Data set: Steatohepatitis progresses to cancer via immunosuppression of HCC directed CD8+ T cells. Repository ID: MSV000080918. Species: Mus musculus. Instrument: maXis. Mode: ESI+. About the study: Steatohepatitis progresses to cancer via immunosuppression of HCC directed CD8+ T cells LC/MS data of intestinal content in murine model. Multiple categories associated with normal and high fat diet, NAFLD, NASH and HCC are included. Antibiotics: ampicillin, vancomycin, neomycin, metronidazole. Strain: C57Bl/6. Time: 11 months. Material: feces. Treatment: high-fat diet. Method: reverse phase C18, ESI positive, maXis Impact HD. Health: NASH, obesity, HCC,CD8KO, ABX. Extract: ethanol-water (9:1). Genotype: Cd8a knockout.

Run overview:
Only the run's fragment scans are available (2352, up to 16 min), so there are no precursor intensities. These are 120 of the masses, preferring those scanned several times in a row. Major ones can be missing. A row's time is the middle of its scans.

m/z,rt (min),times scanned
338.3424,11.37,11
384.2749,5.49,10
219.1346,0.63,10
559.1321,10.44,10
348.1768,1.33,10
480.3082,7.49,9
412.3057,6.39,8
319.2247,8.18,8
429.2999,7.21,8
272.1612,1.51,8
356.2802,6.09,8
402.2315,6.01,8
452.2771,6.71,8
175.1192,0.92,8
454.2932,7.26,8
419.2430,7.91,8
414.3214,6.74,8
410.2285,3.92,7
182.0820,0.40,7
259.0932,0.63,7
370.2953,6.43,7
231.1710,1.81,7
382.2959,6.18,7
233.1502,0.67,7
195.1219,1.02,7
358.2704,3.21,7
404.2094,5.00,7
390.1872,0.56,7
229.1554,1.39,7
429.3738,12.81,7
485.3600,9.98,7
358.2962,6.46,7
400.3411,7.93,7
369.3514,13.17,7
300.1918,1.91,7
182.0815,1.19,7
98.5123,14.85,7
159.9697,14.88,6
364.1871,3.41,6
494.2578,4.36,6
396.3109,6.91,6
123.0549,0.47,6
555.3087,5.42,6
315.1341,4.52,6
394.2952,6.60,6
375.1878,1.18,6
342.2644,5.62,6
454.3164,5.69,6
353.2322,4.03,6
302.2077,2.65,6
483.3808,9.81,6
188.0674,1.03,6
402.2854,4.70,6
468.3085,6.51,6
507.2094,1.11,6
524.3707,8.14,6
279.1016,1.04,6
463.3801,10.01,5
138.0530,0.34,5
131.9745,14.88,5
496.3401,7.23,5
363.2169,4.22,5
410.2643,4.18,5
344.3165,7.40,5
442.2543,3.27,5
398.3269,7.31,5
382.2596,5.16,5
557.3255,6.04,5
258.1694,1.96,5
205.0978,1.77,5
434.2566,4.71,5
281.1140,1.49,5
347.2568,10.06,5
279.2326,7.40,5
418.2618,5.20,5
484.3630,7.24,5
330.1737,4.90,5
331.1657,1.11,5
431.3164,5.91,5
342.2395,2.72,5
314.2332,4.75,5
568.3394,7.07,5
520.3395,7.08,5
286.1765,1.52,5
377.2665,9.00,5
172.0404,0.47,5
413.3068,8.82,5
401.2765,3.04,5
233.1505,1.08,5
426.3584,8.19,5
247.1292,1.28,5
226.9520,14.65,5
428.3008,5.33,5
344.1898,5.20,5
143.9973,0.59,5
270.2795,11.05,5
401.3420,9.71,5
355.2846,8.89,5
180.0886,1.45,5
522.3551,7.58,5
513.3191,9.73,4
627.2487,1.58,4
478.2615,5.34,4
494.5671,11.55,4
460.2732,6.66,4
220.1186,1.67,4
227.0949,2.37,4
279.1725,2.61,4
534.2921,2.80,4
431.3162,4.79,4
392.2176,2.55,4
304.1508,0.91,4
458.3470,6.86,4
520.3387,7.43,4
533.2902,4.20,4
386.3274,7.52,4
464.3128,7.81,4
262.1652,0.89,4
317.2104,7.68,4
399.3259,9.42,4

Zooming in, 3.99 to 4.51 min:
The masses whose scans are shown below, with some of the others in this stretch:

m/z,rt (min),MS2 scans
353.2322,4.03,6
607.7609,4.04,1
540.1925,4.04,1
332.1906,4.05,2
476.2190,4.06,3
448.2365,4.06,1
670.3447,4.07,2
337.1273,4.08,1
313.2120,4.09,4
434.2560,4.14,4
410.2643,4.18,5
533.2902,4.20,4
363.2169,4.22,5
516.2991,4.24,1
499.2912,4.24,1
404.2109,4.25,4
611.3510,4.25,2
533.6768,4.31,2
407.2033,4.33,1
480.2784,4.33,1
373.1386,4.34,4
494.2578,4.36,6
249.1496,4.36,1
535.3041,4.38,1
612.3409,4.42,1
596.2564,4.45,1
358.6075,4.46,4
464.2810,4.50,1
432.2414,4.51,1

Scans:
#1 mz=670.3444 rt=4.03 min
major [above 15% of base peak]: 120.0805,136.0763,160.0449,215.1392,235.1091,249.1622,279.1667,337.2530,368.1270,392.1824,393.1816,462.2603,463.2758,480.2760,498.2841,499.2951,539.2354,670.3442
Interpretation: No confident match or formula.

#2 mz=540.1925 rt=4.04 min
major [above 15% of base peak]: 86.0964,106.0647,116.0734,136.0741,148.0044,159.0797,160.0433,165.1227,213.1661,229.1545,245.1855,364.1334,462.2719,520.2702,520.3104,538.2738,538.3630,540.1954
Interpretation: Low-mass fragments fit 86.0964 C5H12N+. Commonly read as 86.0964 (leucine or isoleucine immonium), though other structures fit.

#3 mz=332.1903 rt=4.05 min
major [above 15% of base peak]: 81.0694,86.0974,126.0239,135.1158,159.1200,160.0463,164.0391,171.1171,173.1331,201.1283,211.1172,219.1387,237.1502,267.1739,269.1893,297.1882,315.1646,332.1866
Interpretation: Tentative composition C16H30NO4S+. A better scan would help confirm this. (p = 0.78).
Annotated peaks:
- 332.1866 C16H30NO4S+ precursor
- 315.1646 C16H27O4S+
- 219.1387 C14H19O2+
- 211.1172 C12H19OS+
- 201.1283 C14H17O+
- 173.1331 C13H17+
- 171.1171 C13H15+
- 164.0391 C5H10NO3S+
- 159.1200 C9H19S+
- 135.1158 C10H15+
- 81.0694 C6H9+

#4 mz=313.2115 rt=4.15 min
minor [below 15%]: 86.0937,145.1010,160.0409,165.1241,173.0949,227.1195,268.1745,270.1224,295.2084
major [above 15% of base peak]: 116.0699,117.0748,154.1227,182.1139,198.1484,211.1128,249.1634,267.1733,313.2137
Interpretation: Tentative composition C16H29N2O4+. A better scan would help confirm this. Some main peaks are unassigned, so the spectrum may be mixed.

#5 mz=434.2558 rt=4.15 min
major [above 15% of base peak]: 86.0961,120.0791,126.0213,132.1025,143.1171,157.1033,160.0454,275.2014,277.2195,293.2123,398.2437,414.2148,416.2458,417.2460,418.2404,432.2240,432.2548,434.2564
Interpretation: Losses from the precursor: H2O to 416.2458. Low-mass fragments fit 86.0961 C5H12N+. Commonly read as 86.0961 (leucine or isoleucine immonium), though other structures fit.

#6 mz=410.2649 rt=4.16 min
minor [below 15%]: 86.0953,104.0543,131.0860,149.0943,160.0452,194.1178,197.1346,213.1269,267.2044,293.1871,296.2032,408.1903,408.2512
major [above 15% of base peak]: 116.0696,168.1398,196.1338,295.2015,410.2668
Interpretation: Ion C21H36N3O5+, likely [M+H]+ of C21H35N3O5; structure open. (p = 0.93). Likely class: Carboxylic acids and derivatives.
Annotated peaks:
- 410.2668 C21H36N3O5+ precursor
- 295.2015 C16H27N2O3+
- 293.1871 C16H25N2O3+
- 267.2044 C15H27N2O2+
- 213.1269 C15H17O+
- 196.1338 C11H18NO2+
- 194.1178 C11H16NO2+
- 168.1398 C10H18NO+
- 131.0860 C10H11+
- 116.0696 C5H10NO2+
- 86.0953 C5H12N+

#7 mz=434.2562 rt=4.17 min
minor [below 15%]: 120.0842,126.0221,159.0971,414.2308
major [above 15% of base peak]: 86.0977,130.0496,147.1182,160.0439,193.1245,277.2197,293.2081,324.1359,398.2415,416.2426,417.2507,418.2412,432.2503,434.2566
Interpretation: Losses from the precursor: H2O to 416.2426. Low-mass fragments fit 86.0977 C5H12N+. Commonly read as 86.0977 (leucine or isoleucine immonium), though other structures fit.

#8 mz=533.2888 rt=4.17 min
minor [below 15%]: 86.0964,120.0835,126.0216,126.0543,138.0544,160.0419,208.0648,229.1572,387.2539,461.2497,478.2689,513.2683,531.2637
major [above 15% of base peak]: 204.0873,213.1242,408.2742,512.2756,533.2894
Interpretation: Low-mass fragments fit 86.0964 C5H12N+. Commonly read as 86.0964 (leucine or isoleucine immonium), though other structures fit.

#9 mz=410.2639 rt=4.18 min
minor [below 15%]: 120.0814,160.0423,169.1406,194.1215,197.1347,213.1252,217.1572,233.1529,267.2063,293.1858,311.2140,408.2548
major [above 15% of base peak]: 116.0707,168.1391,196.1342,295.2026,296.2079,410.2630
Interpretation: Ion C21H36N3O5+, likely [M+H]+ of C21H35N3O5; structure open. (p = 0.96). Likely class: Carboxylic acids and derivatives.
Annotated peaks:
- 410.2630 C21H36N3O5+ precursor
- 295.2026 C16H27N2O3+
- 293.1858 C16H25N2O3+
- 267.2063 C15H27N2O2+
- 233.1529 C15H21O2+
- 196.1342 C11H18NO2+
- 168.1391 C10H18NO+
- 116.0707 C5H10NO2+

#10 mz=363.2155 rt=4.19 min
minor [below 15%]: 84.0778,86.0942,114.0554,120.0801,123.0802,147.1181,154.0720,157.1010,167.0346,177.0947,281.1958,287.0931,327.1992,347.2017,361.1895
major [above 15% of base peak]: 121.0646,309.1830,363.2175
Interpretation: Losses from the precursor: 3 H2O to 309.1830. Low-mass fragments fit 114.0554 C5H8NO2+.

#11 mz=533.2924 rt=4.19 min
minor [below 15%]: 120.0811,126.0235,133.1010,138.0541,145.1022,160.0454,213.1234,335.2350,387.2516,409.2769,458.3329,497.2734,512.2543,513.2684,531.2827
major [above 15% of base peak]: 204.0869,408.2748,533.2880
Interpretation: Losses from the precursor: 2 H2O to 497.2734. Low-mass fragments fit 120.0811 C8H10N+. Commonly read as 120.0811 (phenylalanine immonium), though other structures fit.

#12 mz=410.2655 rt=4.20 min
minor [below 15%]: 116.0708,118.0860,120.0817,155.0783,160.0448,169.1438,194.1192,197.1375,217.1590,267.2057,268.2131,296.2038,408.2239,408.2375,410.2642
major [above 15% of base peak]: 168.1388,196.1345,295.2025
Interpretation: Ion C21H36N3O5+, likely [M+H]+ of C21H35N3O5; structure open. (p = 0.96). Likely class: Carboxylic acids and derivatives.
Annotated peaks:
- 410.2642 C21H36N3O5+ precursor
- 295.2025 C16H27N2O3+
- 267.2057 C15H27N2O2+
- 217.1590 C15H21O+
- 196.1345 C11H18NO2+
- 168.1388 C10H18NO+
- 120.0817 C8H10N+
- 116.0708 C5H10NO2+

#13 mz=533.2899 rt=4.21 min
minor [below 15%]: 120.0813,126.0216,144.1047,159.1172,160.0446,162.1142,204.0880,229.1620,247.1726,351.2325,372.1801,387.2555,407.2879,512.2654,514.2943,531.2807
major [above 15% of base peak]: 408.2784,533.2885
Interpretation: Low-mass fragments fit 159.1172 C12H15+, 120.0813 C8H10N+. Commonly read as 120.0813 (phenylalanine immonium), though other structures fit.

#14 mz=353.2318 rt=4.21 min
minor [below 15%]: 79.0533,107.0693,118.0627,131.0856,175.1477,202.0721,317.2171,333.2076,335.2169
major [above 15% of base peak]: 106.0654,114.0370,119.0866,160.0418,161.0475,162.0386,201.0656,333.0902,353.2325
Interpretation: Tentative composition C20H33O5+. Some main peaks are unassigned, so the spectrum may be mixed.

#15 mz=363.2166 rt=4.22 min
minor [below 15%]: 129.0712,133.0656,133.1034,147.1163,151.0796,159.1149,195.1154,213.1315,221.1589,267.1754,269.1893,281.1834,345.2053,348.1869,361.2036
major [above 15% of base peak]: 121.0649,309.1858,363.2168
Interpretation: Losses from the precursor: H2O to 345.2053, 3 H2O to 309.1858.

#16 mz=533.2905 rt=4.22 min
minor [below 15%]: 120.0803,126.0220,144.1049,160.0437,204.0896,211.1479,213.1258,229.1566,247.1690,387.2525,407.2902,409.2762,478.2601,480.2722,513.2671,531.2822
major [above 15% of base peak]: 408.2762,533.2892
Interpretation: No confident match or formula.

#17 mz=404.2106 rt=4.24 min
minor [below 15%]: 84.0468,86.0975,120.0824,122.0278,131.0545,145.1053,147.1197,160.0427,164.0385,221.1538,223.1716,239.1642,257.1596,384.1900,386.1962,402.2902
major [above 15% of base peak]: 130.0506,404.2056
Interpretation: Tentative composition C19H34NO6S+. (p = 0.63).
Annotated peaks:
- 404.2056 C19H34NO6S+ precursor
- 386.1962 C19H32NO5S+
- 257.1596 C14H25O2S+
- 239.1642 C14H23O3+
- 223.1716 C14H23O2+
- 221.1538 C14H21O2+
- 164.0385 C5H10NO3S+
- 160.0427 C6H10NO2S+
- 147.1197 C8H19S+
- 145.1053 C8H17S+
- 130.0506 C5H8NO3+
- 122.0278 C3H8NO2S+
- 86.0975 C5H12N+

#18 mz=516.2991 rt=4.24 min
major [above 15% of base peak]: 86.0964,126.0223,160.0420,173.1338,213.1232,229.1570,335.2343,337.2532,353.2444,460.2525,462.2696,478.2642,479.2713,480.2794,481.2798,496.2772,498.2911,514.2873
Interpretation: [M+H]+ of C26H45NO7S; probably taurohyocholic acid, CC(CCC(=O)NCCS(=O)(=O)O)C1CCC2C3C(O)C(O)C4CC(O)CCC4(C)C3CCC12C or a near isomer. (p = 0.75). Likely class: Steroids and steroid derivatives.
Annotated peaks:
- 498.2911 C26H44NO6S+
- 480.2794 C26H42NO5S+
- 462.2696 C26H40NO4S+
- 353.2444 C24H33O2+
- 335.2343 C24H31O+
- 229.1570 C16H21O+
- 173.1338 C13H17+
- 160.0420 C6H10NO2S+
- 126.0223 C2H8NO3S+
- 86.0964 C5H12N+
Ranked candidates for C26H45NO7S [M+H]+:
- taurohyocholic acid, CC(CCC(=O)NCCS(=O)(=O)O)C1CCC2C3C(O)C(O)C4CC(O)CCC4(C)C3CCC12C (0.24)
- CC(CCC(=O)NCCS(=O)(=O)O)C1CCC2C3CC(O)C4CC(O)CCC4(C)C3CC(O)C12C (0.05)
- CC(CCC(=O)NCCS(=O)(=O)O)C1CCC2C3(O)CCC4CC(O)CCC4(C)C3CC(O)C12C (0.03)
- other (0.68)

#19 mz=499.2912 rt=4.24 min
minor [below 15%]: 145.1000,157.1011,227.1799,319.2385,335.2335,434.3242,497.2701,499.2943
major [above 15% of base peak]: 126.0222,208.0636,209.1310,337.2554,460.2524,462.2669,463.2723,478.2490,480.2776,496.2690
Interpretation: Tentative composition C26H43O9+. Some main peaks are unassigned, so the spectrum may be mixed.

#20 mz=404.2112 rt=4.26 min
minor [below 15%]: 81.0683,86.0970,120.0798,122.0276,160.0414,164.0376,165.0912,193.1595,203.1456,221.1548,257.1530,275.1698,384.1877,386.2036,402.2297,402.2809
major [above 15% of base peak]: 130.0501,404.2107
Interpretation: Candidate ion formulas, none certain: C19H34NO6S+, score 0.59. If right, neutral C19H33NO6S, [M+H]+. If C19H34NO6S+: assigned ions: 386.2036 C19H32NO5S+, 257.1530 C17H21O2+, 203.1456 C11H23OS+, 193.1595 C13H21O+, 165.0912 C10H13O2+, 164.0376 C5H10NO3S+, 160.0414 C6H10NO2S+, 130.0501 C5H8NO3+, 122.0276 C3H8NO2S+, 120.0798 C8H10N+, 86.0970 C5H12N+, 81.0683 C6H9+.

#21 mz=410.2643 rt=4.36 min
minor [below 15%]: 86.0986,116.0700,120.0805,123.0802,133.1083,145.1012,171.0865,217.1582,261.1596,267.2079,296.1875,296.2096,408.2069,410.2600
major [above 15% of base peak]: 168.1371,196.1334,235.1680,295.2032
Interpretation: Tentative composition C21H36N3O5+. (p = 0.51).
Annotated peaks:
- 410.2600 C21H36N3O5+ precursor
- 296.1875 C16H26NO4+
- 295.2032 C16H27N2O3+
- 261.1596 C15H21N2O2+
- 235.1680 C15H23O2+
- 217.1582 C15H21O+
- 196.1334 C11H18NO2+
- 168.1371 C10H18NO+
- 145.1012 C11H13+
- 123.0802 C8H11O+
- 120.0805 C8H10N+
- 116.0700 C5H10NO2+

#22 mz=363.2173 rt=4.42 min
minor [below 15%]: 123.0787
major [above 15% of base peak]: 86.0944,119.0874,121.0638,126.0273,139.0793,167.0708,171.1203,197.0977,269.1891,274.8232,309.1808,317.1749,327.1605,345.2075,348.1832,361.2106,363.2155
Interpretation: Ion C21H31O5+, likely [M+H]+ of C21H30O5; structure open.

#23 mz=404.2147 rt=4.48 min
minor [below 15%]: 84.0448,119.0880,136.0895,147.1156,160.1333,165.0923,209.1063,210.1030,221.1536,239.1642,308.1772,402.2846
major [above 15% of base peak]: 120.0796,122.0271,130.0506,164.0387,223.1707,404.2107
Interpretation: Low-mass fragments fit 84.0448 C4H6NO+.

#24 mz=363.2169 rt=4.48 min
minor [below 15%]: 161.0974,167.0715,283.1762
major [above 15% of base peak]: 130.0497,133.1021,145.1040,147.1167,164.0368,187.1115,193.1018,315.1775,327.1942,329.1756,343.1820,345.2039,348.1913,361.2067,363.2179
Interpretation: Tentative composition C21H31O5+.

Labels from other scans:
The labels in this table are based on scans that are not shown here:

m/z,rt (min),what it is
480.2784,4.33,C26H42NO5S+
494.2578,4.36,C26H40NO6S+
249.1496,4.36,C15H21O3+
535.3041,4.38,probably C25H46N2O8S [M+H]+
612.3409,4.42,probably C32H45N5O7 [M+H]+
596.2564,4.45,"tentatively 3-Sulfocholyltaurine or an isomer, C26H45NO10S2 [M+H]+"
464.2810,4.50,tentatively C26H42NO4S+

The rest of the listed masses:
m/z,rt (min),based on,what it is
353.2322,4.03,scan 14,tentatively C20H33O5+ (the spectrum may be mixed)
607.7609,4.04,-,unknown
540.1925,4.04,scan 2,unknown
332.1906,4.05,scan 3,tentatively C16H30NO4S+
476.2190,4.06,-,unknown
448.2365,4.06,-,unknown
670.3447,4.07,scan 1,unknown
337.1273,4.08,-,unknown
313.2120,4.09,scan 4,tentatively C16H29N2O4+ (the spectrum may be mixed)
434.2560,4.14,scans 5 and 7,unknown
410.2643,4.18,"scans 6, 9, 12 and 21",probably C21H35N3O5 [M+H]+
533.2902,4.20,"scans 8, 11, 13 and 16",unknown
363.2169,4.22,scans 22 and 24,probably C21H30O5 [M+H]+
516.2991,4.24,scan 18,"likely taurohyocholic acid or an isomer, C26H45NO7S [M+H]+"
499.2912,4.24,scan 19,tentatively C26H43O9+ (the spectrum may be mixed)
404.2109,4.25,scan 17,tentatively C19H34NO6S+
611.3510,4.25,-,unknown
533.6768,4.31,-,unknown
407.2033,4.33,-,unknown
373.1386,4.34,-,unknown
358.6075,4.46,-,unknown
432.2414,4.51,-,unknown